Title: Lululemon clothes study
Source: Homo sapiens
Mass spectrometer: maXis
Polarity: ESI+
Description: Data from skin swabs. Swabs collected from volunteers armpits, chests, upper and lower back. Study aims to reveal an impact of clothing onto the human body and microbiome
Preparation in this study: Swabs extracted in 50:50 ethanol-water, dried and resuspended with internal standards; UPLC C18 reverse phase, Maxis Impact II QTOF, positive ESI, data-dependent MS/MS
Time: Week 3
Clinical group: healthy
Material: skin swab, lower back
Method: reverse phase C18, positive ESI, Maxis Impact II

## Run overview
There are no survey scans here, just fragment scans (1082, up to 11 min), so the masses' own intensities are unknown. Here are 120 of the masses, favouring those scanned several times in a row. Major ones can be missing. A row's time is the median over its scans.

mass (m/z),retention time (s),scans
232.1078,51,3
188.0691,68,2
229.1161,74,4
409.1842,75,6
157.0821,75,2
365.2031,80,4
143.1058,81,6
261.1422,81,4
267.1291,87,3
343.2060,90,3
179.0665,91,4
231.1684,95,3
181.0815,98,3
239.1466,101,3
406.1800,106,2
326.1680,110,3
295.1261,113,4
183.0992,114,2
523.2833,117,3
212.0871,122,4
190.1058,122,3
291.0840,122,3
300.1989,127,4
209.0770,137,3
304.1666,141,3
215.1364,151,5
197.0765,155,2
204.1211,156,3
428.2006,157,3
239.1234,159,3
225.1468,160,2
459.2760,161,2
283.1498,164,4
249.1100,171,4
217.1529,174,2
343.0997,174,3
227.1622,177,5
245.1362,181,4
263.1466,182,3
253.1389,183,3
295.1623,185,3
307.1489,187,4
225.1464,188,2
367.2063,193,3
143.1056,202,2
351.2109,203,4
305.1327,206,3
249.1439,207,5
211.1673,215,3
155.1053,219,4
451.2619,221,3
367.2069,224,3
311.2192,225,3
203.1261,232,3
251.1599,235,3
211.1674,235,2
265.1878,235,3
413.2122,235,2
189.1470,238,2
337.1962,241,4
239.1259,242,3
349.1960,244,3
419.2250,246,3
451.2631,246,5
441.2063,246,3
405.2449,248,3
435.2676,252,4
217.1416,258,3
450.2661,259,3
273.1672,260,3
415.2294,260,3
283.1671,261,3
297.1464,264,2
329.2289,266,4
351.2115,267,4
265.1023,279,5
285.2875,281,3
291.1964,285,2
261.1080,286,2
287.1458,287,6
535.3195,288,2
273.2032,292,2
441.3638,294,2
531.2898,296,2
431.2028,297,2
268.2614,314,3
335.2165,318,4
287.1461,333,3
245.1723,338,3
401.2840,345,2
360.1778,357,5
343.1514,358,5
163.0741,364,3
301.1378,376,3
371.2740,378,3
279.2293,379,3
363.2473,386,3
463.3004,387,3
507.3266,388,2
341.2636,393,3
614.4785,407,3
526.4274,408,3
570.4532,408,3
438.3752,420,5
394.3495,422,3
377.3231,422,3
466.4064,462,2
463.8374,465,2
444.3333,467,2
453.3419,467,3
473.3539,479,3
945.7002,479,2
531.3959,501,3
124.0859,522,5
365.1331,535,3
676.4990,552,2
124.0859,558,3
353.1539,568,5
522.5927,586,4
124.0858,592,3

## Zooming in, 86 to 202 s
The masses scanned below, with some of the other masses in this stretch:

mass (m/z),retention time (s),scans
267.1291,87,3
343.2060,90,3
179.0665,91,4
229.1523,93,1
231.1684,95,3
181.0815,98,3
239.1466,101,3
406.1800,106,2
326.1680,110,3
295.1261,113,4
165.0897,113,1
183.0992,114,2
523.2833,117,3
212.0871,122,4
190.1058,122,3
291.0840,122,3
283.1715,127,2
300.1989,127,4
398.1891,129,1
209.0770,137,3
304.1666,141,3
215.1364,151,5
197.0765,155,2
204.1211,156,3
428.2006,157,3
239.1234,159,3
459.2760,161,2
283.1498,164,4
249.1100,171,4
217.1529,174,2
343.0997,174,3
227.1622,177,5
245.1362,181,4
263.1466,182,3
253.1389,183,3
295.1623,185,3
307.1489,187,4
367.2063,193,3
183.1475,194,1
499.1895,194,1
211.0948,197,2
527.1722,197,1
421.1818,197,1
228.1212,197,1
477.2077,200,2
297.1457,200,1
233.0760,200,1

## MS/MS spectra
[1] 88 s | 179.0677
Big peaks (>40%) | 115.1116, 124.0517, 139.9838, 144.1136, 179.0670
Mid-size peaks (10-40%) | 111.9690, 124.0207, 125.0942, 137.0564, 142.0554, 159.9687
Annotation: Ion formula probably C8H12NaO3+. This ion alone may not settle the call. Some main peaks are unassigned, so the spectrum may be mixed.

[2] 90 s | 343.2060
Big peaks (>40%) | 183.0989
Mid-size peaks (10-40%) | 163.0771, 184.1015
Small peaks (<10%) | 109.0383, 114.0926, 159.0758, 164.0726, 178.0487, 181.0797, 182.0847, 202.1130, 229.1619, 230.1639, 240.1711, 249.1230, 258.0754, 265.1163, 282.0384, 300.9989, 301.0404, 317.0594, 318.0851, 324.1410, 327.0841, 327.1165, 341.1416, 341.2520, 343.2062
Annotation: Ion formula probably C16H32NaO6+. A better scan would help confirm this.
Annotated peaks:
m/z 163.0771 C10H11O2+
m/z 183.0989 C8H16NaO3+
m/z 343.2062 C16H32NaO6+ precursor

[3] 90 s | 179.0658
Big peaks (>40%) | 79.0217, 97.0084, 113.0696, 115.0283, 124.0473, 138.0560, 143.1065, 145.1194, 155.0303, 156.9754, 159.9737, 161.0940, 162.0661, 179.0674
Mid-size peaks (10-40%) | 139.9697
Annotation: Ion formula probably C8H12NaO3+. This ion alone may not settle the call. Some main peaks are unassigned, so the spectrum may be mixed.

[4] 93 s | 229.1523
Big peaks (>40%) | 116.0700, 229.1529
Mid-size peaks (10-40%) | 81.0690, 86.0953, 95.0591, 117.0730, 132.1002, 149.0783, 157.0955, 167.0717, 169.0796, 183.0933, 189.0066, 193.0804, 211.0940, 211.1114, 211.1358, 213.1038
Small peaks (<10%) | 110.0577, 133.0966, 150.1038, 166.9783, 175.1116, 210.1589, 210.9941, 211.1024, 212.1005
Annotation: Ion formula probably C11H21N2O3+. A better scan would help confirm this.

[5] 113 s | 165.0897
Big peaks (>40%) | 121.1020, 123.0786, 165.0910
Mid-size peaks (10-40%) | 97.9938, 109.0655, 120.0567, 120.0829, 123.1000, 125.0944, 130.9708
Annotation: Ion formula probably C10H13O2+. A better scan would help confirm this.
Annotated peaks:
m/z 109.0655 C7H9O+ (C3H4O lost)
m/z 121.1020 C9H13+ (CO2 lost)
m/z 123.0786 C8H11O+ (C2H2O lost)
m/z 165.0910 C10H13O2+ precursor

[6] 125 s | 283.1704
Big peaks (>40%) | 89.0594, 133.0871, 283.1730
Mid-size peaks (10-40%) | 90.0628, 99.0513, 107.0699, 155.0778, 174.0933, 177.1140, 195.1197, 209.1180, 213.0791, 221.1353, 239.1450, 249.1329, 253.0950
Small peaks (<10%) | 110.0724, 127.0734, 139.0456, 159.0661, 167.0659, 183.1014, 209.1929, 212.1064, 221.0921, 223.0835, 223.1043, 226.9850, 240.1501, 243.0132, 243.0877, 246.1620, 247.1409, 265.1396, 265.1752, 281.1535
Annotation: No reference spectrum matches. No confident formula. Low-mass fragments fit 107.0699 C4H11O3+, 89.0594 C4H9O2+. Commonly read as 89.0594 (polyethylene glycol unit), though other structures fit.

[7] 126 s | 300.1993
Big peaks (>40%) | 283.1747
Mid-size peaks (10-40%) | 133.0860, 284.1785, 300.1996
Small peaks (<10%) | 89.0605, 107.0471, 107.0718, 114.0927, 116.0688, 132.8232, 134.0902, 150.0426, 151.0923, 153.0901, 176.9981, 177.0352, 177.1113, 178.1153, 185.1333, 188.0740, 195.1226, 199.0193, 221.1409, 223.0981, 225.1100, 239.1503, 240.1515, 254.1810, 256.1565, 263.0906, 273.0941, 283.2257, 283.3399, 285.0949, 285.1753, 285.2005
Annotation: Best structure, with high confidence: Hexaethylene glycol, OCCOCCOCCOCCOCCOCCO (C12H26O7, [M+NH4]+). Class: Organooxygen compounds.
Annotated peaks:
m/z 89.0605 C4H9O2+
m/z 133.0860 C6H13O3+
m/z 195.1226 C8H19O5+
m/z 239.1503 C10H23O6+ (C2H7NO lost)
m/z 283.1747 C12H27O7+ (NH3 lost)
m/z 300.1996 C12H30NO7+ precursor
Ranked candidates for C12H26O7 [M+NH4]+:
Hexaethylene glycol, OCCOCCOCCOCCOCCOCCO (0.94)
something else (0.06)

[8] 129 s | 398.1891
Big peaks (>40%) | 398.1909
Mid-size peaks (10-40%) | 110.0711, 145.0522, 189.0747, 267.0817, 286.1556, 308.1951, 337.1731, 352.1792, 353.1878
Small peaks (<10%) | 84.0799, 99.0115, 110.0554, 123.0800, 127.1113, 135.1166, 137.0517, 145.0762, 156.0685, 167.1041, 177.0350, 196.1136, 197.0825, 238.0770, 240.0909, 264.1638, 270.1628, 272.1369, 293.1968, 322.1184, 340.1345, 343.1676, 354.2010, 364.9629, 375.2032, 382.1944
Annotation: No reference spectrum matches. No confident formula. Neutral losses: CO2 to 354.2010. Low-mass fragments fit 84.0799 C5H10N+. Commonly read as 84.0799 (lysine or pipecolate immonium), though other structures fit.

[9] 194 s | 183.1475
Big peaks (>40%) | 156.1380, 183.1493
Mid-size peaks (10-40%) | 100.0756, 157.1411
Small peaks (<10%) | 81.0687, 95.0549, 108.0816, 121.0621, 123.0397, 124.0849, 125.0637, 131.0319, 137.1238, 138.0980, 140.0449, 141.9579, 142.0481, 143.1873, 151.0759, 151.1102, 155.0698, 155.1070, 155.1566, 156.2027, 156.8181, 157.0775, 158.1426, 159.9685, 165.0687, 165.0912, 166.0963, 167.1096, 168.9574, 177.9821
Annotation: Likely formula C10H18N2O ([M+H]+, ion C10H19N2O+). A better scan would help confirm this.
Annotated peaks:
m/z 100.0756 C5H10NO+ (C5H9N lost)
m/z 156.1380 C9H18NO+ (HCN lost)
m/z 183.1493 C10H19N2O+ precursor

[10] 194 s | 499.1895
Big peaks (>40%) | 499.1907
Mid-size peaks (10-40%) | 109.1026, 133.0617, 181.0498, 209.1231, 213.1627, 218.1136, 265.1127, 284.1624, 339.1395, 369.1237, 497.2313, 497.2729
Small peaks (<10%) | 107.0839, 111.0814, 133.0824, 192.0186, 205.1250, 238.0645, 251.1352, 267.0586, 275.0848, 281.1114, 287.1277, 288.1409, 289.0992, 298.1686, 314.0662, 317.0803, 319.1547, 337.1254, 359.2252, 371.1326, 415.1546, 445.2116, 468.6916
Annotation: Ion formula probably C25H32NaO9+. This ion alone may not settle the call.

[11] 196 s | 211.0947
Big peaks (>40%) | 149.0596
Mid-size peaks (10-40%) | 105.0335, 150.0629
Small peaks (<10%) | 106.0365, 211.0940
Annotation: [M+H]+ of C11H14O4, probably 2-(2-Hydroxyethoxy)ethyl benzoate, O=C(OCCOCCO)c1ccccc1. Class: Benzene and substituted derivatives.
Annotated peaks:
m/z 105.0335 C7H5O+ benzoyl
m/z 149.0596 C9H9O2+ (C2H6O2 lost)
Ranked candidates for C11H14O4 [M+H]+:
2-(2-Hydroxyethoxy)ethyl benzoate, O=C(OCCOCCO)c1ccccc1 (0.76)
something else (0.24)

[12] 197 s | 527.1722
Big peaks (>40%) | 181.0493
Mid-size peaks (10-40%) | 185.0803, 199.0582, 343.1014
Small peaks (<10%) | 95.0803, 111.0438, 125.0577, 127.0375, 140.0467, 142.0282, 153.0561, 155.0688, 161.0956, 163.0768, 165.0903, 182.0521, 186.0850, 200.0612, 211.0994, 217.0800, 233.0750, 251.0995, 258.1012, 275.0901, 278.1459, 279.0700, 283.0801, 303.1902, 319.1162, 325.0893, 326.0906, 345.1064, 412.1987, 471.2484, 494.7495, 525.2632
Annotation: Tentatively COc1cc(C(=O)OCC2OC(Oc3cc(OC)c(OC)c(OC)c3)C(O)C(O)C2O)cc(OC)c1O or a related isomer (C24H30O13, [M+H]+). Class: Tannins.
Annotated peaks:
m/z 153.0561 C8H9O3+
m/z 181.0493 C9H9O4+
m/z 185.0803 C9H13O4+
m/z 199.0582 C9H11O5+
m/z 325.0893 C15H17O8+
m/z 343.1014 C15H19O9+
Ranked candidates for C24H30O13 [M+H]+:
COc1cc(C(=O)OCC2OC(Oc3cc(OC)c(OC)c(OC)c3)C(O)C(O)C2O)cc(OC)c1O (0.12)
COc1cc(OC)c(OC2OC(COC(=O)c3cc(OC)c(O)c(OC)c3)C(O)C(O)C2O)c(OC)c1 (in silico) (0.04)
something else (0.84)

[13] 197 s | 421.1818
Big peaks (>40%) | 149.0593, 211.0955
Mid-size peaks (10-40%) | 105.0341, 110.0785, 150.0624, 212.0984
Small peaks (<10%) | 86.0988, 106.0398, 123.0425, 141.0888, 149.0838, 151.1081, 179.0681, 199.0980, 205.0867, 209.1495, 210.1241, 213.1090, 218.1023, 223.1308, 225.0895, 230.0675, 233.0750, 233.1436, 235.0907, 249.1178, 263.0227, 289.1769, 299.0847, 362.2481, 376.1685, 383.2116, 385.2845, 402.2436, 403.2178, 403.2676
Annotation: Elutes with scan 11, and the two masses fit one molecule, C11H14O4, as [M+H]+ there and [2M+H]+ here. [2M+H]+ of C11H14O4; best candidate, uncertain: 2-(2-Hydroxyethoxy)ethyl benzoate, O=C(OCCOCCO)c1ccccc1. Class: Benzene and substituted derivatives. This ion alone may not settle the call.
Annotated peaks:
m/z 105.0341 C7H5O+
m/z 123.0425 C7H7O2+
m/z 149.0593 C9H9O2+
m/z 199.0980 C10H15O4+
m/z 205.0867 C12H13O3+
m/z 211.0955 C11H15O4+
m/z 223.1308 C13H19O3+
m/z 225.0895 C15H13O2+
m/z 289.1769 C18H25O3+

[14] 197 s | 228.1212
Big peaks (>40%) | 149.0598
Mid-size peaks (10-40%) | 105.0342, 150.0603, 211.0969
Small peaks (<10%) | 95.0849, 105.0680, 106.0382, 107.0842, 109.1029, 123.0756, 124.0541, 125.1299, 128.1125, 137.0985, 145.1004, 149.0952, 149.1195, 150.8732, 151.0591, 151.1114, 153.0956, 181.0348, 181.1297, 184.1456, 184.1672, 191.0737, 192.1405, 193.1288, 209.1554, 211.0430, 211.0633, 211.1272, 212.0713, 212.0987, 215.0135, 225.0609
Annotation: Elutes with scan 11, and together they fit one molecule, C11H14O4, as [M+H]+ there and [M+NH4]+ here. [M+NH4]+ of C11H14O4, probably 2-(2-Hydroxyethoxy)ethyl benzoate, O=C(OCCOCCO)c1ccccc1.
Annotated peaks:
m/z 95.0849 C7H11+
m/z 105.0342 C7H5O+ benzoyl
m/z 149.0598 C9H9O2+
m/z 149.0952 C10H13O+ (CH5NO3 lost)
m/z 151.1114 C10H15O+ (CH3NO3 lost)
m/z 211.0969 C11H15O4+ (NH3 lost)
Ranked candidates for C11H14O4 [M+NH4]+:
2-(2-Hydroxyethoxy)ethyl benzoate, O=C(OCCOCCO)c1ccccc1 (0.71)
something else (0.29)

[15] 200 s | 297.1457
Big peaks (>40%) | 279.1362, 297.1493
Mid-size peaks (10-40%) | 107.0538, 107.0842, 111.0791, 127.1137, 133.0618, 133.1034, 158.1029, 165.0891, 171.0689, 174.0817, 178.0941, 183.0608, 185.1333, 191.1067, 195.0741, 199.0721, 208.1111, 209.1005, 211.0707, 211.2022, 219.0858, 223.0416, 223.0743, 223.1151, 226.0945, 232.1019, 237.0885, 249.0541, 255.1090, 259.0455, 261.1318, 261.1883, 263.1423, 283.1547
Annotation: Ion formula C19H21O3+; adduct and structure open. A better scan would help confirm this. Some main peaks are unassigned, so the spectrum may be mixed.

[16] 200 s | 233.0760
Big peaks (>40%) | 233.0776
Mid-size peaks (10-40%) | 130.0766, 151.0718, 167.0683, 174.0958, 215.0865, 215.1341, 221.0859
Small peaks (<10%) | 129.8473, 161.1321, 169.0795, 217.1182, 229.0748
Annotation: Comes out with scan 11, and the two masses fit one molecule, C11H14O4, as [M+H]+ there and [M+Na]+ here. So this ion is probably C11H14NaO4+.

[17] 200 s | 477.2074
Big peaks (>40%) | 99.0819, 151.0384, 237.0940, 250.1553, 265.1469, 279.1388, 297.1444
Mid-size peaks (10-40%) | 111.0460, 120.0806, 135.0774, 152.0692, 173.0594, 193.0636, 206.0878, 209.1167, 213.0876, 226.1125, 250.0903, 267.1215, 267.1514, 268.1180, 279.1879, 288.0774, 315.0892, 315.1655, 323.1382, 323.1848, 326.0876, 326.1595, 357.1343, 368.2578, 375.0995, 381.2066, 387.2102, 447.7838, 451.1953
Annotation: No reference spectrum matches. No confident formula. Neutral losses: C6H12O6 to 297.1444. Low-mass fragments fit 111.0460 C6H7O2+.

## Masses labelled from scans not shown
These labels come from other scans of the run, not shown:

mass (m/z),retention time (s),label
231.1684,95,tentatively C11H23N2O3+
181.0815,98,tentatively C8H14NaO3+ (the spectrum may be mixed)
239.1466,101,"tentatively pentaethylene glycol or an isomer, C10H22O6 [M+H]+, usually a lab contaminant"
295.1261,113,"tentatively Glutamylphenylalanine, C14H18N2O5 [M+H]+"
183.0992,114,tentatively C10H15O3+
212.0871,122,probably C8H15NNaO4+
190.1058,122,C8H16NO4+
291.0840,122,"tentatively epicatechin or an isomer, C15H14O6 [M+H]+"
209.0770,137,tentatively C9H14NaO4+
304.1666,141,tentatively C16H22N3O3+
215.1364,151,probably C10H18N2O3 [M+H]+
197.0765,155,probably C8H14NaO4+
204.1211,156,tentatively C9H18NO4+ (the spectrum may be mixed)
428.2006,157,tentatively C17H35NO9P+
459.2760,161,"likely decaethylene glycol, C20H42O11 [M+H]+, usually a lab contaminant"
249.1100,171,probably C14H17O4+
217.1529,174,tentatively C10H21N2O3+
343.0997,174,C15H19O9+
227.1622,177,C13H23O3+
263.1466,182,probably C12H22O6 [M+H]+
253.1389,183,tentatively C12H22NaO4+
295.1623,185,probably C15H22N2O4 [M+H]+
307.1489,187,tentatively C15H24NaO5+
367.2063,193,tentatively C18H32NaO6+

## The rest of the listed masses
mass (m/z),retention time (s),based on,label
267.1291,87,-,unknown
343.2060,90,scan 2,tentatively C16H32NaO6+
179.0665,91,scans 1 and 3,tentatively C8H12NaO3+ (the spectrum may be mixed)
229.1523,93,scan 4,tentatively C11H21N2O3+
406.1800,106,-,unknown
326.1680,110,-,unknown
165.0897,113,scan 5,tentatively C10H13O2+
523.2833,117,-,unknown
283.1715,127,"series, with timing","probably [M+H]+ of the molecule that gives 300.1989 (Hexaethylene glycol), usually a lab contaminant"
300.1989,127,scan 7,"Hexaethylene glycol, C12H26O7 [M+NH4]+, usually a lab contaminant"
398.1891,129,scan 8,unknown
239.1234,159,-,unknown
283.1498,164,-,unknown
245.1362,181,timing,probably [M+H-H2O]+ of the molecule that gives 263.1466 (C12H22O6)
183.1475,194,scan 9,probably C10H18N2O [M+H]+
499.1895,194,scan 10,tentatively C25H32NaO9+
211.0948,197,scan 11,"likely 2-(2-Hydroxyethoxy)ethyl benzoate, C11H14O4 [M+H]+, usually a lab contaminant"
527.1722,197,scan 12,"tentatively COc1cc(C(=O)OCC2OC(Oc3cc(OC)c(OC)c(OC)c3)C(O)C(O)C2O)cc(OC)c1O or an isomer, C24H30O13 [M+H]+"
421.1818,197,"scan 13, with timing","probably [2M+H]+ of the molecule that gives 211.0948 (likely 2-(2-Hydroxyethoxy)ethyl benzoate), usually a lab contaminant"
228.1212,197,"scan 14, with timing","probably [M+NH4]+ of the molecule that gives 211.0948 (likely 2-(2-Hydroxyethoxy)ethyl benzoate), usually a lab contaminant"
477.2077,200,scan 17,unknown
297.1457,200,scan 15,probably C19H21O3+ (the spectrum may be mixed)
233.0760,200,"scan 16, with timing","probably [M+Na]+ of the molecule that gives 211.0948 (likely 2-(2-Hydroxyethoxy)ethyl benzoate), usually a lab contaminant"

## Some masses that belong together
- At 127 s, 2 masses probably come from one molecule, Hexaethylene glycol (C12H26O7), usually a lab contaminant: 300.1989 [M+NH4]+ and 283.1715 [M+H]+.
- At 182 s, 2 masses probably come from one molecule, C12H22O6: 263.1466 [M+H]+ and 245.1362 [M+H-H2O]+.
- At 197 s, 4 masses probably come from one molecule, likely 2-(2-Hydroxyethoxy)ethyl benzoate (C11H14O4), usually a lab contaminant: 211.0948 [M+H]+, 233.0760 [M+Na]+, 228.1212 [M+NH4]+ and 421.1818 [2M+H]+.